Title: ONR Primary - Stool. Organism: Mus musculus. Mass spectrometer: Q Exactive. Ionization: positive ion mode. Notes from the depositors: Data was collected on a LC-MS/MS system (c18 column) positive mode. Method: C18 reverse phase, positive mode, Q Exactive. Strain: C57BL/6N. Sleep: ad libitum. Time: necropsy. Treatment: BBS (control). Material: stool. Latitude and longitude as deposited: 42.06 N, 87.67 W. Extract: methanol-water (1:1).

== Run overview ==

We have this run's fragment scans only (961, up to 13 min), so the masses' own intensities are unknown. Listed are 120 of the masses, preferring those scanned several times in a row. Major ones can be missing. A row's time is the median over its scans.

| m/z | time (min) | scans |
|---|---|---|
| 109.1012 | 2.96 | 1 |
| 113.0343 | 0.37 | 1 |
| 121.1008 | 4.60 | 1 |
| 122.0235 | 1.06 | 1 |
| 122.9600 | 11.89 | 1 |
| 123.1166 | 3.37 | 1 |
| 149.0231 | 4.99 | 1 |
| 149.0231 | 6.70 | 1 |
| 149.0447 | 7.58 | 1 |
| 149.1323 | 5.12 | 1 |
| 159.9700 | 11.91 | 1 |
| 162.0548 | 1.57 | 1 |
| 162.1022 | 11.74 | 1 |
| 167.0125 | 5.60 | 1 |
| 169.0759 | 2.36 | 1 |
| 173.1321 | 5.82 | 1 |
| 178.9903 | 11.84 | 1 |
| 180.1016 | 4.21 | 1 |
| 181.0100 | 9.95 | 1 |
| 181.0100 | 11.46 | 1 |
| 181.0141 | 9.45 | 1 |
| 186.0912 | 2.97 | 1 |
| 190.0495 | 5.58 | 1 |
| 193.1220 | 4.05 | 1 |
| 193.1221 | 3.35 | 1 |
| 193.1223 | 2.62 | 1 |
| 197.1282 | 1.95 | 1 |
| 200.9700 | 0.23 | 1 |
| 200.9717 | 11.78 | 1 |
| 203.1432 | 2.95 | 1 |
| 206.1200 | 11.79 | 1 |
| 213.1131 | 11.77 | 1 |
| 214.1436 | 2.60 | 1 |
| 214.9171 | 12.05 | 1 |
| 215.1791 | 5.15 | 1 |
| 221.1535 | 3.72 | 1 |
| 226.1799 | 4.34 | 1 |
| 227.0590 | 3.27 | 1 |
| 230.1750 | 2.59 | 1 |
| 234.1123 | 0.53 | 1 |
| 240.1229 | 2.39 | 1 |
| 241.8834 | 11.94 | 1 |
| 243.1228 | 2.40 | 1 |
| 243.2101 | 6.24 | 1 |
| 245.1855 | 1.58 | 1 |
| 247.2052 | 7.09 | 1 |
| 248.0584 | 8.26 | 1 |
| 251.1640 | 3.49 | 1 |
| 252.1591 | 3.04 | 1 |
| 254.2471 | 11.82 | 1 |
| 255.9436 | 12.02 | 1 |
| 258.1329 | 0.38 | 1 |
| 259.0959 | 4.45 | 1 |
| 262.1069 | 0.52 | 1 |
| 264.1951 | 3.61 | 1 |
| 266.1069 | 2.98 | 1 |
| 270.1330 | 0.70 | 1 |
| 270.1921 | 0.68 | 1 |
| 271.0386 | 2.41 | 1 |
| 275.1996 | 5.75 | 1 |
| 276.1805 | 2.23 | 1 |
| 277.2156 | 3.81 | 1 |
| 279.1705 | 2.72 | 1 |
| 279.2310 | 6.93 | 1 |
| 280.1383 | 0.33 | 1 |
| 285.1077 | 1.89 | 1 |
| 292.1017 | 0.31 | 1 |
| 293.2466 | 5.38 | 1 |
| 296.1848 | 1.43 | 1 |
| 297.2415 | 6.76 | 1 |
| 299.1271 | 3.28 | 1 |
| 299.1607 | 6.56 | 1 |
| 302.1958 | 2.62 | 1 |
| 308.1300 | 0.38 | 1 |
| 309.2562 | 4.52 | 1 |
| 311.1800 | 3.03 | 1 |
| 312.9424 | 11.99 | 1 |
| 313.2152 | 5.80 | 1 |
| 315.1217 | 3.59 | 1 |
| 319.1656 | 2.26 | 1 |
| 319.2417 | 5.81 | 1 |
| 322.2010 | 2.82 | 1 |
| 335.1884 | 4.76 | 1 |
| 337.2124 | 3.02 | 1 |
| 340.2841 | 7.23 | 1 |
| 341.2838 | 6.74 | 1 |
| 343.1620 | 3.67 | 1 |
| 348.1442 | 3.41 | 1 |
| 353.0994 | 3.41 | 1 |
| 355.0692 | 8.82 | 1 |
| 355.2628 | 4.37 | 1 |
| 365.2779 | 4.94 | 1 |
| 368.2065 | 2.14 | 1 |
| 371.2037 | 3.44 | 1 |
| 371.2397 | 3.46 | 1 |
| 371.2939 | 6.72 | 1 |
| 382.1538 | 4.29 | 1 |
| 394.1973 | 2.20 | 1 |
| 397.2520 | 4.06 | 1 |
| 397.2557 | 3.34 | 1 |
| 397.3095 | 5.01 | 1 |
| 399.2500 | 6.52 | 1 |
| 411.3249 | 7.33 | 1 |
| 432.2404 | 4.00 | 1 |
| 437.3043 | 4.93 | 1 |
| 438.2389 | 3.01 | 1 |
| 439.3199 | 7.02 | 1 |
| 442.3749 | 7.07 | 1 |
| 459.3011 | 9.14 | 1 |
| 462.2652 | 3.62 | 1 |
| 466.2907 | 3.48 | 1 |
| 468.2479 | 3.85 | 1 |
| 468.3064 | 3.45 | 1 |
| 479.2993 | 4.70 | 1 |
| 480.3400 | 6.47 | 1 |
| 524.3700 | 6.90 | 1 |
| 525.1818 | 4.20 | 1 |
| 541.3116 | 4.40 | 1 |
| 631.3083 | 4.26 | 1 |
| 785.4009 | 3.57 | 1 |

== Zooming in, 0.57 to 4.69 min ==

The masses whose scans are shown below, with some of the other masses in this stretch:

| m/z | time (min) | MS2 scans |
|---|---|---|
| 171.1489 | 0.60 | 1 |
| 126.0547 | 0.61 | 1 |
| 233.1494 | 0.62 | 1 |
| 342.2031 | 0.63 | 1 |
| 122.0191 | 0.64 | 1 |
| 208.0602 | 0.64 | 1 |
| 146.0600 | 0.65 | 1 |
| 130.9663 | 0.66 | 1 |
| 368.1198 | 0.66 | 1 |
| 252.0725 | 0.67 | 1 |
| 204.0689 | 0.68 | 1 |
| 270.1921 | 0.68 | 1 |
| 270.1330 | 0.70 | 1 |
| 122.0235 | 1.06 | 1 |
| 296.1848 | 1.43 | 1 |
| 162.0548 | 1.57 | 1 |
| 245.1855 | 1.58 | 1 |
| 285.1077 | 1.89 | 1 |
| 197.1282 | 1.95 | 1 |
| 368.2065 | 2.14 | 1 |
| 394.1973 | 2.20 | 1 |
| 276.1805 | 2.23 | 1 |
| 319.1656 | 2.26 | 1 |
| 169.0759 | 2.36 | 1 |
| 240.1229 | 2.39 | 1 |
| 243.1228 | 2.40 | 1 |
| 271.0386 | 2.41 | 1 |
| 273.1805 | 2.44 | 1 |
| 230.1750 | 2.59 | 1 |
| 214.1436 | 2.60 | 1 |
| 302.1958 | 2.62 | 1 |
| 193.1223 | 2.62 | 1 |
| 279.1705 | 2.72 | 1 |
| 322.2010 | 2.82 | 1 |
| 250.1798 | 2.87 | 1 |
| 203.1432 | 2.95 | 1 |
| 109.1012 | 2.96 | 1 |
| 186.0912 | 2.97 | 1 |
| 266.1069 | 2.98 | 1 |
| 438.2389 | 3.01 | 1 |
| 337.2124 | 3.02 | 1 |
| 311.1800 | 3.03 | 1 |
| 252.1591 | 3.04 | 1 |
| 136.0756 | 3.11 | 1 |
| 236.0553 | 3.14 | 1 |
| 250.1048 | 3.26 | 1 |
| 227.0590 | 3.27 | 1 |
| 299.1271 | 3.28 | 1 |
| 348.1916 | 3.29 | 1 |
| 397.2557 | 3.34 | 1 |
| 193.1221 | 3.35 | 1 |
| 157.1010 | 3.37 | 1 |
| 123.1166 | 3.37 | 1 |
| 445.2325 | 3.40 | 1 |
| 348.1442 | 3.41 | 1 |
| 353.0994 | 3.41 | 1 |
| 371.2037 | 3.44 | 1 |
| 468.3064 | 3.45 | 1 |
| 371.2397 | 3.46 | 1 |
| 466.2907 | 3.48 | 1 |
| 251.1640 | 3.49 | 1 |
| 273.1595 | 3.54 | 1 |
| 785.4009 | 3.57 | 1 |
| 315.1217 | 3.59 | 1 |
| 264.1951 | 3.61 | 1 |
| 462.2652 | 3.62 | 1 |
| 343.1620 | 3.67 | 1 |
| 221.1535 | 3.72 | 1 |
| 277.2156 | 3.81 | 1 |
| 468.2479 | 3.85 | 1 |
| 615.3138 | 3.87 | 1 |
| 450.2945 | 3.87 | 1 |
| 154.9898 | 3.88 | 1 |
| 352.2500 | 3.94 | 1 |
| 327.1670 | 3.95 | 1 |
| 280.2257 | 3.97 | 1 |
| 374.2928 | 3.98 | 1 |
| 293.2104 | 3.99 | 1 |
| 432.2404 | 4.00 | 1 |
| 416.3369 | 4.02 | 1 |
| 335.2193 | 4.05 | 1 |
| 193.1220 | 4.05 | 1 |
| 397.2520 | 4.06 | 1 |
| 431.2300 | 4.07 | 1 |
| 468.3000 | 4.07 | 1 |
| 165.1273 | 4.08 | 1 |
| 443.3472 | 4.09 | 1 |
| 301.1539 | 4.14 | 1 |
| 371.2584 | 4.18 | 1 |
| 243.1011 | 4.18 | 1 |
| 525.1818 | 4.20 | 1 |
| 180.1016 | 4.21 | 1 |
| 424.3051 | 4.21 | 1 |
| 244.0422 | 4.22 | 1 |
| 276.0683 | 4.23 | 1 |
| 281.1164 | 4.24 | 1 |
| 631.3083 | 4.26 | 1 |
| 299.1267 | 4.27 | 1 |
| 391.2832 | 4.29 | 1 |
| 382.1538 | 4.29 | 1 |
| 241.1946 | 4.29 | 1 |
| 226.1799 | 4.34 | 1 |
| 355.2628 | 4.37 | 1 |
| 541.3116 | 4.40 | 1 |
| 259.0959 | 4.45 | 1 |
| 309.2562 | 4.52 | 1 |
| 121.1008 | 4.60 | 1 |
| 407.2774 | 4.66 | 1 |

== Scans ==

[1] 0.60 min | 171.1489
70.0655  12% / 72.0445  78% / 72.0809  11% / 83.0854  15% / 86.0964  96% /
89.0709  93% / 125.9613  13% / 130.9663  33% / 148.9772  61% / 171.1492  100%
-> [M+H]+ of C9H18N2O; best candidate, uncertain: 3-Cyclohexyl-1,1-dimethylurea, CN(C)C(=O)NC1CCCCC1.
Assigned peaks:
  70.0655 C4H8N+
  72.0445 C3H6NO+
  72.0809 C4H10N+
  83.0854 C6H11+
  86.0964 C5H12N+
  89.0709 C3H9N2O+
  171.1492 C9H19N2O+ (precursor)
Structure candidates for C9H18N2O [M+H]+, most likely first:
  3-Cyclohexyl-1,1-dimethylurea, CN(C)C(=O)NC1CCCCC1: 56%
  none of these: 44%

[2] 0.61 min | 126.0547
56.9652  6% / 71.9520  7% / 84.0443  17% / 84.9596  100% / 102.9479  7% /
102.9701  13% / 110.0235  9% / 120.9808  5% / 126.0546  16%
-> Ion formula C6H8NO2+; adduct and structure open. A better scan would help confirm this. Some main peaks are unassigned, so the spectrum may be mixed.

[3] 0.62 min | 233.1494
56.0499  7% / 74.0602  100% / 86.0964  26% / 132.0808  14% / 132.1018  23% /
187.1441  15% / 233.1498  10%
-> Likely formula C10H20N2O4 ([M+H]+, ion C10H21N2O4+). Likely class: Carboxylic acids and derivatives.
Assigned peaks:
  56.0499 C3H6N+
  74.0602 C3H8NO+
  86.0964 C5H12N+
  132.0808 C9H10N+
  132.1018 C6H14NO2+
  187.1441 C9H19N2O2+
  233.1498 C10H21N2O4+ (precursor)

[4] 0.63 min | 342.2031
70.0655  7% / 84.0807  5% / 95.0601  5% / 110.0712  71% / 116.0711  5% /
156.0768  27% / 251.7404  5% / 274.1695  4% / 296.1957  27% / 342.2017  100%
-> Likely formula C16H27N3O5 ([M+H]+, ion C16H28N3O5+). Likely class: Carboxylic acids and derivatives.
Assigned peaks:
  70.0655 C4H8N+
  84.0807 C5H10N+
  95.0601 C5H7N2+
  110.0712 C5H8N3+
  116.0711 C5H10NO2+
  156.0768 C6H10N3O2+
  296.1957 C15H26N3O3+
  342.2017 C16H28N3O5+ (precursor)
Structure candidates for C16H27N3O5 [M+H]+, most likely first:
  O=C(CC(O)CCCCCCCO)NC(Cc1cnc[nH]1)C(=O)O (in silico): 16%
  none of these: 84%

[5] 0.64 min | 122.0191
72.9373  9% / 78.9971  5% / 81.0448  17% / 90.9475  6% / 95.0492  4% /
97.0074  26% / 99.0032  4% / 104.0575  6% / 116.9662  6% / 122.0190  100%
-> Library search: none. No formula scored well.

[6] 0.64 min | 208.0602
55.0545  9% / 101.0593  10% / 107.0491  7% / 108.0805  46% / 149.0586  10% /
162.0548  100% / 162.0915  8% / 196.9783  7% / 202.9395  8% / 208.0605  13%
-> Likely formula C10H9NO4 ([M+H]+, ion C10H10NO4+).
Assigned peaks:
  55.0545 C4H7+
  107.0491 C7H7O+
  108.0805 C7H10N+
  149.0586 C9H9O2+
  162.0548 C9H8NO2+
  208.0605 C10H10NO4+ (precursor)

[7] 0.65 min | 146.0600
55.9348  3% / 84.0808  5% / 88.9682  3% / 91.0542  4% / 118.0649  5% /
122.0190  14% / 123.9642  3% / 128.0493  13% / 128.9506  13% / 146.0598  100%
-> Ion formula C9H8NO+; adduct and structure open.

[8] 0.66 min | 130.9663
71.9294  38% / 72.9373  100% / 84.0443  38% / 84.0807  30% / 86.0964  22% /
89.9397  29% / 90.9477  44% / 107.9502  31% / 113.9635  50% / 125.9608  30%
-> Reads as inorganic or metal-containing ion.

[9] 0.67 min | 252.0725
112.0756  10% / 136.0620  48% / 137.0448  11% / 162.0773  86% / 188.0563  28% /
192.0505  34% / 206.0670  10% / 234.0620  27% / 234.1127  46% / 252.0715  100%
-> [M+H]+ of C9H9N5O4; best candidate, uncertain: 2-(9H-purin-6-ylamino)butanedioic acid, O=C(O)CC(Nc1ncnc2[nH]cnc12)C(=O)O. Likely class: Carboxylic acids and derivatives.
Assigned peaks:
  112.0756 C6H10NO+
  136.0620 C5H6N5+
  137.0448 C5H5N4O+
  162.0773 C7H8N5+
  188.0563 C8H6N5O+
  192.0505 C7H6N5O2+
  206.0670 C8H8N5O2+
  234.0620 C9H8N5O3+
  252.0715 C9H10N5O4+ (precursor)
Structure candidates for C9H9N5O4 [M+H]+, most likely first:
  2-(9H-purin-6-ylamino)butanedioic acid, O=C(O)CC(Nc1ncnc2[nH]cnc12)C(=O)O: 51%
  O=C(O)CC(N=c1ncnc2[nH][nH]cc1-2)C(=O)O (in silico): 5%
  none of these: 44%

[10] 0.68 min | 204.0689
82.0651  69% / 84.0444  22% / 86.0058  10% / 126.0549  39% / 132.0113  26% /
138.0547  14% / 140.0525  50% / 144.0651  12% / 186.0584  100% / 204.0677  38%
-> Ion formula C8H14NO3S+; adduct and structure open. Likely class: Carboxylic acids and derivatives.
Assigned peaks:
  82.0651 C5H8N+
  84.0444 C4H6NO+
  86.0058 C3H4NS+
  126.0549 C6H8NO2+
  132.0113 C4H6NO2S+
  138.0547 C7H8NO2+
  140.0525 C7H10NS+
  144.0651 C6H10NO3+
  186.0584 C8H12NO2S+
  204.0677 C8H14NO3S+ (precursor)

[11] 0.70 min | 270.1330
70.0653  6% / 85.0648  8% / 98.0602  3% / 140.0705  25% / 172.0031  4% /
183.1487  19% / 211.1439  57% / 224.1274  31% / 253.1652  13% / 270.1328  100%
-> Ion formula probably C13H20NO5+. A better scan would help confirm this.

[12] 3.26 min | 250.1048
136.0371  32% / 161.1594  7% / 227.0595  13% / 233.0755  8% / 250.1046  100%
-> Ion formula C11H17NNaO4+; adduct and structure open.
Assigned peaks:
  136.0371 C5H7NNaO2+
  250.1046 C11H17NNaO4+ (precursor)

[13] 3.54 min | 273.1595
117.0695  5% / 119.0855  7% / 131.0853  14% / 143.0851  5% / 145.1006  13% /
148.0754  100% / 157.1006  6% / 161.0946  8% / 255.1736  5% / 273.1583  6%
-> Ion formula probably C16H21N2O2+. Possibly formed in the source.
Assigned peaks:
  117.0695 C9H9+
  119.0855 C9H11+
  131.0853 C10H11+
  143.0851 C11H11+
  145.1006 C11H13+
  148.0754 C9H10NO+
  157.1006 C12H13+
  273.1583 C16H21N2O2+ (precursor)

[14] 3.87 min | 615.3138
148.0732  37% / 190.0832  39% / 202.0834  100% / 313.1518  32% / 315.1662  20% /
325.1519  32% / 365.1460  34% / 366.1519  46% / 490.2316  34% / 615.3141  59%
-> [M+Na]+ of C33H44N4O6; best candidate, uncertain: Urobilinogen, CCC1=C(C)C(Cc2[nH]c(Cc3[nH]c(CC4NC(=O)C(C)=C4CC)c(C)c3CCC(=O)O)c(CCC(=O)O)c2C)NC1=O. Likely class: Tetrapyrroles and derivatives.
Assigned peaks:
  148.0732 C7H11NNaO+
  190.0832 C9H13NNaO2+
  202.0834 C10H13NNaO2+
  615.3141 C33H44N4NaO6+ (precursor)
Structure candidates for C33H44N4O6 [M+Na]+, most likely first:
  Urobilinogen, CCC1=C(C)C(Cc2[nH]c(Cc3[nH]c(CC4NC(=O)C(C)=C4CC)c(C)c3CCC(=O)O)c(CCC(=O)O)c2C)NC1=O: 63%
  CCC1=C(C)C(Cc2[nH]c(Cc3[nH]c(CC4NC(=O)C(CC)=C4C)c(C)c3CCC(=O)O)c(CCC(=O)O)c2C)NC1=O: 4%
  none of these: 33%

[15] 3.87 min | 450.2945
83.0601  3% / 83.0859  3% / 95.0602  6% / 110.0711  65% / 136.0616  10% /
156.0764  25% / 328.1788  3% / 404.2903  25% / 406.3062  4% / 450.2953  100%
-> Likely formula C24H39N3O5 ([M+H]+, ion C24H40N3O5+). Likely class: Carboxylic acids and derivatives. A better scan would help confirm this.
Assigned peaks:
  83.0601 C4H7N2+
  83.0859 C6H11+
  95.0602 C5H7N2+
  110.0711 C5H8N3+
  156.0764 C6H10N3O2+
  404.2903 C23H38N3O3+
  406.3062 C23H40N3O3+
  450.2953 C24H40N3O5+ (precursor)

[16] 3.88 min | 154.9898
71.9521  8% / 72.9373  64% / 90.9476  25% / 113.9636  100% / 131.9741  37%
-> Reads as inorganic or metal-containing ion.

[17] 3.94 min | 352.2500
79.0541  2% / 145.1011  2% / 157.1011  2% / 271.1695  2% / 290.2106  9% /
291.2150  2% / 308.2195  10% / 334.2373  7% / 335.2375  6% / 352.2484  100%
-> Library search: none. No formula scored well. Fragments with one fitting formula: 145.1011 C11H13+, 79.0541 C6H7+.

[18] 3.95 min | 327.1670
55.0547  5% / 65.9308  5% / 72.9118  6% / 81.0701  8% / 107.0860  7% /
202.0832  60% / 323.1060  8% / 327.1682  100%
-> Ion formula probably C17H24N2NaO3+.
Assigned peaks:
  55.0547 C4H7+
  81.0701 C6H9+
  107.0860 C8H11+
  202.0832 C10H13NNaO2+
  327.1682 C17H24N2NaO3+ (precursor)

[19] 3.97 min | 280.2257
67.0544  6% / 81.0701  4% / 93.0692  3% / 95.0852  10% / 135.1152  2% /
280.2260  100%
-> Ion formula probably C17H30NO2+.
Assigned peaks:
  67.0544 C5H7+
  81.0701 C6H9+
  93.0692 C7H9+
  95.0852 C7H11+
  280.2260 C17H30NO2+ (precursor)

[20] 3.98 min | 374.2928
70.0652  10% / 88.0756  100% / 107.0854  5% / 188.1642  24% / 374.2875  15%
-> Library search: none. No formula scored well. Fragments with one fitting formula: 88.0756 C4H10NO+, 70.0652 C4H8N+.

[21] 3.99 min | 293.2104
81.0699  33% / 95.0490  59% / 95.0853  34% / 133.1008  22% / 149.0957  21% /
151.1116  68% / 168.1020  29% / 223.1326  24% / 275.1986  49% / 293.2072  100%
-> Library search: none. No formula scored well. Fragments with one fitting formula: 151.1116 C10H15O+, 133.1008 C10H13+, 95.0853 C7H11+, 95.0490 C6H7O+, 81.0699 C6H9+.

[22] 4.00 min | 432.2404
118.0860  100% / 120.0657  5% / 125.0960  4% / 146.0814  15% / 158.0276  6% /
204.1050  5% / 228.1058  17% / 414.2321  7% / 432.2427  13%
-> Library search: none. Ranked ion formulas (unconfirmed): C21H38NO6S+, score 0.84. If right, neutral C21H37NO6S, [M+H]+. Assuming C21H38NO6S+: assigned product ions: 414.2321 C21H36NO5S+, 228.1058 C11H18NO2S+, 204.1050 C9H18NO2S+, 158.0276 C6H8NO2S+, 146.0814 C6H12NO3+, 125.0960 C8H13O+, 120.0657 C4H10NO3+, 118.0860 C5H12NO2+.

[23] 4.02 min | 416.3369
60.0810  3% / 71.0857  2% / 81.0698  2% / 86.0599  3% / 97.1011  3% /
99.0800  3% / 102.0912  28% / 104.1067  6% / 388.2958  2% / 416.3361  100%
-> Ion formula probably C23H46NO5+.
Assigned peaks:
  60.0810 C3H10N+
  71.0857 C5H11+
  81.0698 C6H9+
  86.0599 C4H8NO+
  97.1011 C7H13+
  99.0800 C6H11O+
  102.0912 C5H12NO+
  104.1067 C5H14NO+
  416.3361 C23H46NO5+ (precursor)

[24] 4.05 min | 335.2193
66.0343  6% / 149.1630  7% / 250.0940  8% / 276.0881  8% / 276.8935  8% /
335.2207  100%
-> Ion formula probably C20H31O4+. A better scan would help confirm this.

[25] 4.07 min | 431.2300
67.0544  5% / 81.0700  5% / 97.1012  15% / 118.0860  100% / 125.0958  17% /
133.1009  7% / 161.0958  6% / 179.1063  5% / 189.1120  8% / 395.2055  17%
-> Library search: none. No formula scored well. Fragments with one fitting formula: 133.1009 C10H13+, 118.0860 C5H12NO2+, 97.1012 C7H13+, 81.0700 C6H9+.

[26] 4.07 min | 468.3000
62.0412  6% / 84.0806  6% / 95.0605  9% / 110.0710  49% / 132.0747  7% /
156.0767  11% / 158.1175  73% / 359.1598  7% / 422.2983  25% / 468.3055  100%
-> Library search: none. No formula scored well. Fragments with one fitting formula: 158.1175 C8H16NO2+, 110.0710 C5H8N3+, 95.0605 C5H7N2+, 84.0806 C5H10N+.

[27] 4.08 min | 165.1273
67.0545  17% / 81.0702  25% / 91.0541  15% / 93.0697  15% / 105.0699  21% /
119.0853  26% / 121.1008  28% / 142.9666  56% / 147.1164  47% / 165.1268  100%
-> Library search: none. No formula scored well. Mass differences fit H2O to 147.1164, C2H6O to 119.0853. Fragments with one fitting formula: 147.1164 C11H15+, 121.1008 C9H13+, 119.0853 C9H11+, 105.0699 C8H9+, 93.0697 C7H9+, 91.0541 C7H7+, 81.0702 C6H9+, 67.0545 C5H7+.

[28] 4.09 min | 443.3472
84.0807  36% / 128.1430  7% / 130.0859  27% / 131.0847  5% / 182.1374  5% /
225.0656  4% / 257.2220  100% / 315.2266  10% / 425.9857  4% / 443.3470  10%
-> Likely formula C24H46N2O5 ([M+H]+, ion C24H47N2O5+). A better scan would help confirm this.
Assigned peaks:
  84.0807 C5H10N+
  128.1430 C8H18N+
  130.0859 C6H12NO2+
  131.0847 C10H11+
  257.2220 C14H29N2O2+
  315.2266 C16H31N2O4+
  443.3470 C24H47N2O5+ (precursor)

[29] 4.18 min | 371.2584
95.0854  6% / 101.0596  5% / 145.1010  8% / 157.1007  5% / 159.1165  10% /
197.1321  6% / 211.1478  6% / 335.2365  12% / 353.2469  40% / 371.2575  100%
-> Ion formula C24H35O3+; adduct and structure open. Likely class: Steroids and steroid derivatives. Possibly formed in the source.
Assigned peaks:
  95.0854 C7H11+
  101.0596 C5H9O2+
  145.1010 C11H13+
  157.1007 C12H13+
  159.1165 C12H15+
  197.1321 C15H17+
  211.1478 C16H19+
  335.2365 C24H31O+
  353.2469 C24H33O2+
  371.2575 C24H35O3+ (precursor)

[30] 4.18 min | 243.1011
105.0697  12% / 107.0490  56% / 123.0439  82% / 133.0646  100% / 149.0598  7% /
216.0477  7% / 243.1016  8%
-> C15H14O3, seen as [M+H]+. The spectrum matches Equol, Oc1ccc(C2COc3cc(O)ccc3C2)cc1 (MSI level 2). Compound class: Phenylpropanoids and polyketides / Isoflavonoids.
Assigned peaks:
  105.0697 C8H9+
  107.0490 C7H7O+ hydroxybenzyl
  123.0439 C7H7O2+
  133.0646 C9H9O+
  149.0598 C9H9O2+ from *C1COc2cc(O)ccc2C1
  243.1016 C15H15O3+ (precursor)

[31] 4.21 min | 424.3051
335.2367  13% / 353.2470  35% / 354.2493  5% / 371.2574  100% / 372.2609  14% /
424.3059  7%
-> Likely 3-Dehydrocholic acid, CC(CCC(=O)O)C1CCC2C3C(O)CC4CC(=O)CCC4(C)C3CC(O)C12C or a close isomer (C24H38O5, [M+NH4]+). Likely class: Steroids and steroid derivatives.
Assigned peaks:
  335.2367 C24H31O+
  353.2470 C24H33O2+
  371.2574 C24H35O3+
  424.3059 C24H42NO5+ (precursor)
Structure candidates for C24H38O5 [M+NH4]+, most likely first:
  3-Dehydrocholic acid, CC(CCC(=O)O)C1CCC2C3C(O)CC4CC(=O)CCC4(C)C3CC(O)C12C: 39%
  none of these: 61%

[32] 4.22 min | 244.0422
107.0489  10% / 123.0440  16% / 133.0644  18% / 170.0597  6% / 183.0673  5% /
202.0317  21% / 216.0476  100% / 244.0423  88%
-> Ion formula probably C13H10NO2S+.
Assigned peaks:
  107.0489 C7H7O+
  123.0440 C7H7O2+
  170.0597 C11H8NO+
  202.0317 C11H8NOS+
  216.0476 C12H10NOS+
  244.0423 C13H10NO2S+ (precursor)

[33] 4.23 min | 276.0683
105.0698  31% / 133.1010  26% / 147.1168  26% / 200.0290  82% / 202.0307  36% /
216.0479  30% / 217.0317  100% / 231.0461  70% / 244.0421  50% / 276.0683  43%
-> Ion formula C14H14NO3S+; adduct and structure open.
Assigned peaks:
  105.0698 C8H9+
  200.0290 C12H8OS+•
  216.0479 C12H10NOS+
  217.0317 C12H9O2S+
  231.0461 C13H11O2S+
  244.0421 C13H10NO2S+
  276.0683 C14H14NO3S+ (precursor)

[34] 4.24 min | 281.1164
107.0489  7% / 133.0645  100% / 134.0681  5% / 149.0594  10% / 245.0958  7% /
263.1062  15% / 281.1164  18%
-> Ion formula C18H17O3+; adduct and structure open. Likely class: Furanoid lignans.
Assigned peaks:
  107.0489 C7H7O+
  133.0645 C9H9O+
  149.0594 C9H9O2+
  245.0958 C18H13O+
  263.1062 C18H15O2+
  281.1164 C18H17O3+ (precursor)

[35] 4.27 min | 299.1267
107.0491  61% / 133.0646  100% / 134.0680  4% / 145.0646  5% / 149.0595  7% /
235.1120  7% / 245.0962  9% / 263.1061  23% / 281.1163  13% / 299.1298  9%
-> [M+H]+ of Enterolactone (C18H18O4); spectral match. O=C1OCC(Cc2cccc(O)c2)C1Cc1cccc(O)c1. Class: Lignans, neolignans and related compounds > Furanoid lignans.
Assigned peaks:
  107.0491 C7H7O+ from *Cc1cccc(O)c1
  133.0646 C9H9O+
  145.0646 C10H9O+
  149.0595 C9H9O2+
  235.1120 C17H15O+
  245.0962 C18H13O+
  263.1061 C18H15O2+
  281.1163 C18H17O3+
  299.1298 C18H19O4+ (precursor)

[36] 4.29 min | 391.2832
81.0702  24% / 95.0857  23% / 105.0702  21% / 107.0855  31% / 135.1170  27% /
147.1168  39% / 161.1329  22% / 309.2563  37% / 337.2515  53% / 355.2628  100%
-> Ion formula C24H39O4+; adduct and structure open. Likely class: Steroids and steroid derivatives.
Assigned peaks:
  81.0702 C6H9+
  95.0857 C7H11+
  105.0702 C8H9+
  107.0855 C8H11+
  135.1170 C10H15+
  147.1168 C11H15+
  161.1329 C12H17+
  309.2563 C23H33+
  337.2515 C24H33O+
  355.2628 C24H35O2+

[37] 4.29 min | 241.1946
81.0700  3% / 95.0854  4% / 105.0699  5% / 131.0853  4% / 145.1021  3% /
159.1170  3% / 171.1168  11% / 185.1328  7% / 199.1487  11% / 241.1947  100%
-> Ion formula probably C18H25+.
Assigned peaks:
  81.0700 C6H9+
  95.0854 C7H11+
  105.0699 C8H9+
  131.0853 C10H11+
  159.1170 C12H15+
  171.1168 C13H15+
  185.1328 C14H17+
  199.1487 C15H19+
  241.1947 C18H25+ (precursor)

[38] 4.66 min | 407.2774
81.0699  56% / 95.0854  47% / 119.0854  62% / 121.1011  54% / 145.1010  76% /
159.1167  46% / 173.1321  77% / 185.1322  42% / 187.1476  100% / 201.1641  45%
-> Ion formula probably C24H39O5+. Another ion of the same compound would help confirm this.
Assigned peaks:
  81.0699 C6H9+
  95.0854 C7H11+
  119.0854 C9H11+
  121.1011 C9H13+
  145.1010 C11H13+
  159.1167 C12H15+
  173.1321 C13H17+
  185.1322 C14H17+
  187.1476 C14H19+
  201.1641 C15H21+

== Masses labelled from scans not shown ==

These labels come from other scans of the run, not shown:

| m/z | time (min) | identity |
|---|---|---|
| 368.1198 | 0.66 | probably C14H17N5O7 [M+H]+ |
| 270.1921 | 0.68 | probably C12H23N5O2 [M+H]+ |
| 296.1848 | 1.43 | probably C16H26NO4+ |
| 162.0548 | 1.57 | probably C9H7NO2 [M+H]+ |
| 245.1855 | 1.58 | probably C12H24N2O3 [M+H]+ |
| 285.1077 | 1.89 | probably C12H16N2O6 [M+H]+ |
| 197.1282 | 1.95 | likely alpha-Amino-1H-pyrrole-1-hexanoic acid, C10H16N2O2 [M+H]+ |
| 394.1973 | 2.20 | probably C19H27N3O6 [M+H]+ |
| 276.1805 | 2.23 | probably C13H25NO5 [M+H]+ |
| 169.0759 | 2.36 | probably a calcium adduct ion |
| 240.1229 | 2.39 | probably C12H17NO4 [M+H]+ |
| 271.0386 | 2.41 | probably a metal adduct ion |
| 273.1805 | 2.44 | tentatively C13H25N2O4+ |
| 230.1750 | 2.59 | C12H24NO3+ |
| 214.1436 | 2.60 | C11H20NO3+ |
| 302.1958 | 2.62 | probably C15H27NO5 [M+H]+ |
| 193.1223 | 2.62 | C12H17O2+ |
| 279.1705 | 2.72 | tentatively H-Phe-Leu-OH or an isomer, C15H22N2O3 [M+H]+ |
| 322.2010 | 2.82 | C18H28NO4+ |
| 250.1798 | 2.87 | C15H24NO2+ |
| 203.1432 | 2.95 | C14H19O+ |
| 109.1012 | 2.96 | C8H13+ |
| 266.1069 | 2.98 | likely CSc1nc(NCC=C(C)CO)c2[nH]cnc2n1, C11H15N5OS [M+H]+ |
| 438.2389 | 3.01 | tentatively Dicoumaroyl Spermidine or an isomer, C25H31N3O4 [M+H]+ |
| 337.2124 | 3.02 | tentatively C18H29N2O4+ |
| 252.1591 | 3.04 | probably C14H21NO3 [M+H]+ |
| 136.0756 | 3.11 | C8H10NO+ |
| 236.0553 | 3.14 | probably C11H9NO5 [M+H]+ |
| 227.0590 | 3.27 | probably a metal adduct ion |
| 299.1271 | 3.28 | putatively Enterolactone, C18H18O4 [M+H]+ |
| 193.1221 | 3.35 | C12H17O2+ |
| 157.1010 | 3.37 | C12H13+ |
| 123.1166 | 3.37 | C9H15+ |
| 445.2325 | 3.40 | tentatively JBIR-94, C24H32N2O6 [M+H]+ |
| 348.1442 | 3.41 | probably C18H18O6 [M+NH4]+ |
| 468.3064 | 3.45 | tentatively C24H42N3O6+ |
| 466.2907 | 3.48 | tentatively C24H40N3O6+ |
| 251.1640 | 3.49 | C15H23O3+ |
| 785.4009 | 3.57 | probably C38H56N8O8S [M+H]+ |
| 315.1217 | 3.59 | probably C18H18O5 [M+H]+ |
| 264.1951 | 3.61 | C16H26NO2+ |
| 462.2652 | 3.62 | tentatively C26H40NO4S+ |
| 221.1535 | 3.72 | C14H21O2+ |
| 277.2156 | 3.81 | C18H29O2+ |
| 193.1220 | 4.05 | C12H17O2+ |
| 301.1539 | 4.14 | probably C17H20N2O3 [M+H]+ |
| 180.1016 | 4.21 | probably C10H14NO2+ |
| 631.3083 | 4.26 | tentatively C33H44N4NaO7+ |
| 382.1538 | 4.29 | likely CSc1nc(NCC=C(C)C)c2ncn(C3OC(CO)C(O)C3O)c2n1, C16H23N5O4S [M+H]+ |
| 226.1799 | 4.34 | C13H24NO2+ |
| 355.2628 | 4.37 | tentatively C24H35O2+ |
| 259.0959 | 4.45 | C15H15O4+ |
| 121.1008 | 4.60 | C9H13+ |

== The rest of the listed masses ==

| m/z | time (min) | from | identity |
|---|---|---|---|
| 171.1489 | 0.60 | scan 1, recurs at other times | tentatively 3-Cyclohexyl-1,1-dimethylurea, C9H18N2O [M+H]+ (perhaps background, or a peak's tail) |
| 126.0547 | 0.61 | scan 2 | probably C6H8NO2+ (the spectrum may be mixed) |
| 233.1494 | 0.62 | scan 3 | probably C10H20N2O4 [M+H]+ |
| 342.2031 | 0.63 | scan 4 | probably C16H27N3O5 [M+H]+ |
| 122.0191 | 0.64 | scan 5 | not assigned |
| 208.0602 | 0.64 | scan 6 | probably C10H9NO4 [M+H]+ |
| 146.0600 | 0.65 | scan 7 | probably C9H8NO+ |
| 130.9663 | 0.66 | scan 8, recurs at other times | probably an inorganic or metal-containing ion (perhaps background, or a peak's tail) |
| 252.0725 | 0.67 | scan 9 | tentatively 2-(9H-purin-6-ylamino)butanedioic acid, C9H9N5O4 [M+H]+ |
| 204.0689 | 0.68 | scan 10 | C8H14NO3S+ |
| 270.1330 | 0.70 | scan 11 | tentatively C13H20NO5+ |
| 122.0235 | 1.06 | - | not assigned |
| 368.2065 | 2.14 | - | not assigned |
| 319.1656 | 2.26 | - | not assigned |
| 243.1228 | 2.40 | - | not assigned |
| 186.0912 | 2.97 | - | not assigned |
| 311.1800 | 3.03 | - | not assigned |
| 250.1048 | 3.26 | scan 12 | C11H17NNaO4+ |
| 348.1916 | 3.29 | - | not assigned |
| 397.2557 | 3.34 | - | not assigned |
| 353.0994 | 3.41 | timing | probably [M+Na]+ of the molecule that gives 348.1442 (C18H18O6) |
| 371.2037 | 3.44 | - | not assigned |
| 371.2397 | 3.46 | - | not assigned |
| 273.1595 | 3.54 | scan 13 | tentatively C16H21N2O2+ |
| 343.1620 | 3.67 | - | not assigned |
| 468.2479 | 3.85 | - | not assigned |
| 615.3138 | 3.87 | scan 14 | tentatively Urobilinogen, C33H44N4O6 [M+Na]+ |
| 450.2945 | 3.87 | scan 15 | probably C24H39N3O5 [M+H]+ |
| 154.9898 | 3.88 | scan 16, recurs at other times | probably an inorganic or metal-containing ion (perhaps background, or a peak's tail) |
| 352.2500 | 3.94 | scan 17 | not assigned |
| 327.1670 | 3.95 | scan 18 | tentatively C17H24N2NaO3+ |
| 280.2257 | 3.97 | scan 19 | tentatively C17H30NO2+ |
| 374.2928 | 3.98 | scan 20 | not assigned |
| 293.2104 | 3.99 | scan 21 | not assigned |
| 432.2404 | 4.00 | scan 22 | not assigned |
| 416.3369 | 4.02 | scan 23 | tentatively C23H46NO5+ |
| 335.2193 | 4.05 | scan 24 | tentatively C20H31O4+ |
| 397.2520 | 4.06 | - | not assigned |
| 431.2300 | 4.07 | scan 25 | not assigned |
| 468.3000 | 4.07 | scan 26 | not assigned |
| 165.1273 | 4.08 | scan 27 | not assigned |
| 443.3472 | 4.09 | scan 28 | probably C24H46N2O5 [M+H]+ |
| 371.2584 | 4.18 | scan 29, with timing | probably [M+H-2H2O]+ of the molecule that gives 424.3051 (likely 3-Dehydrocholic acid or an isomer) |
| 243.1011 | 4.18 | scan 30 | putatively Equol, C15H14O3 [M+H]+ |
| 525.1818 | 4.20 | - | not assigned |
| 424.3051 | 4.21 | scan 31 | likely 3-Dehydrocholic acid or an isomer, C24H38O5 [M+NH4]+ |
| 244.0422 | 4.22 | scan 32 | tentatively C13H10NO2S+ |
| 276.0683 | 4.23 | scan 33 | C14H14NO3S+ |
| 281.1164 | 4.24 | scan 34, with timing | probably [M+H-H2O]+ of the molecule that gives 299.1267 (putatively Enterolactone) |
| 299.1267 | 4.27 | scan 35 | putatively Enterolactone, C18H18O4 [M+H]+ |
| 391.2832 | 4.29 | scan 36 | C24H39O4+ |
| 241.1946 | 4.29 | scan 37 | tentatively C18H25+ |
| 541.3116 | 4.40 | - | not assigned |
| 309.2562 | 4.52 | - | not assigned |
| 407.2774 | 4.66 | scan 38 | tentatively C24H39O5+ |

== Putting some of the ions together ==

- At 3.41 min, 2 masses probably come from one molecule, C18H18O6: 348.1442 [M+NH4]+ and 353.0994 [M+Na]+.
- At 4.21 min, 2 masses probably come from one molecule, likely 3-Dehydrocholic acid or an isomer (C24H38O5): 424.3051 [M+NH4]+ and 371.2584 [M+H-2H2O]+.
- At 4.27 min, 2 masses probably come from one molecule, putatively Enterolactone (C18H18O4): 299.1267 [M+H]+ and 281.1164 [M+H-H2O]+.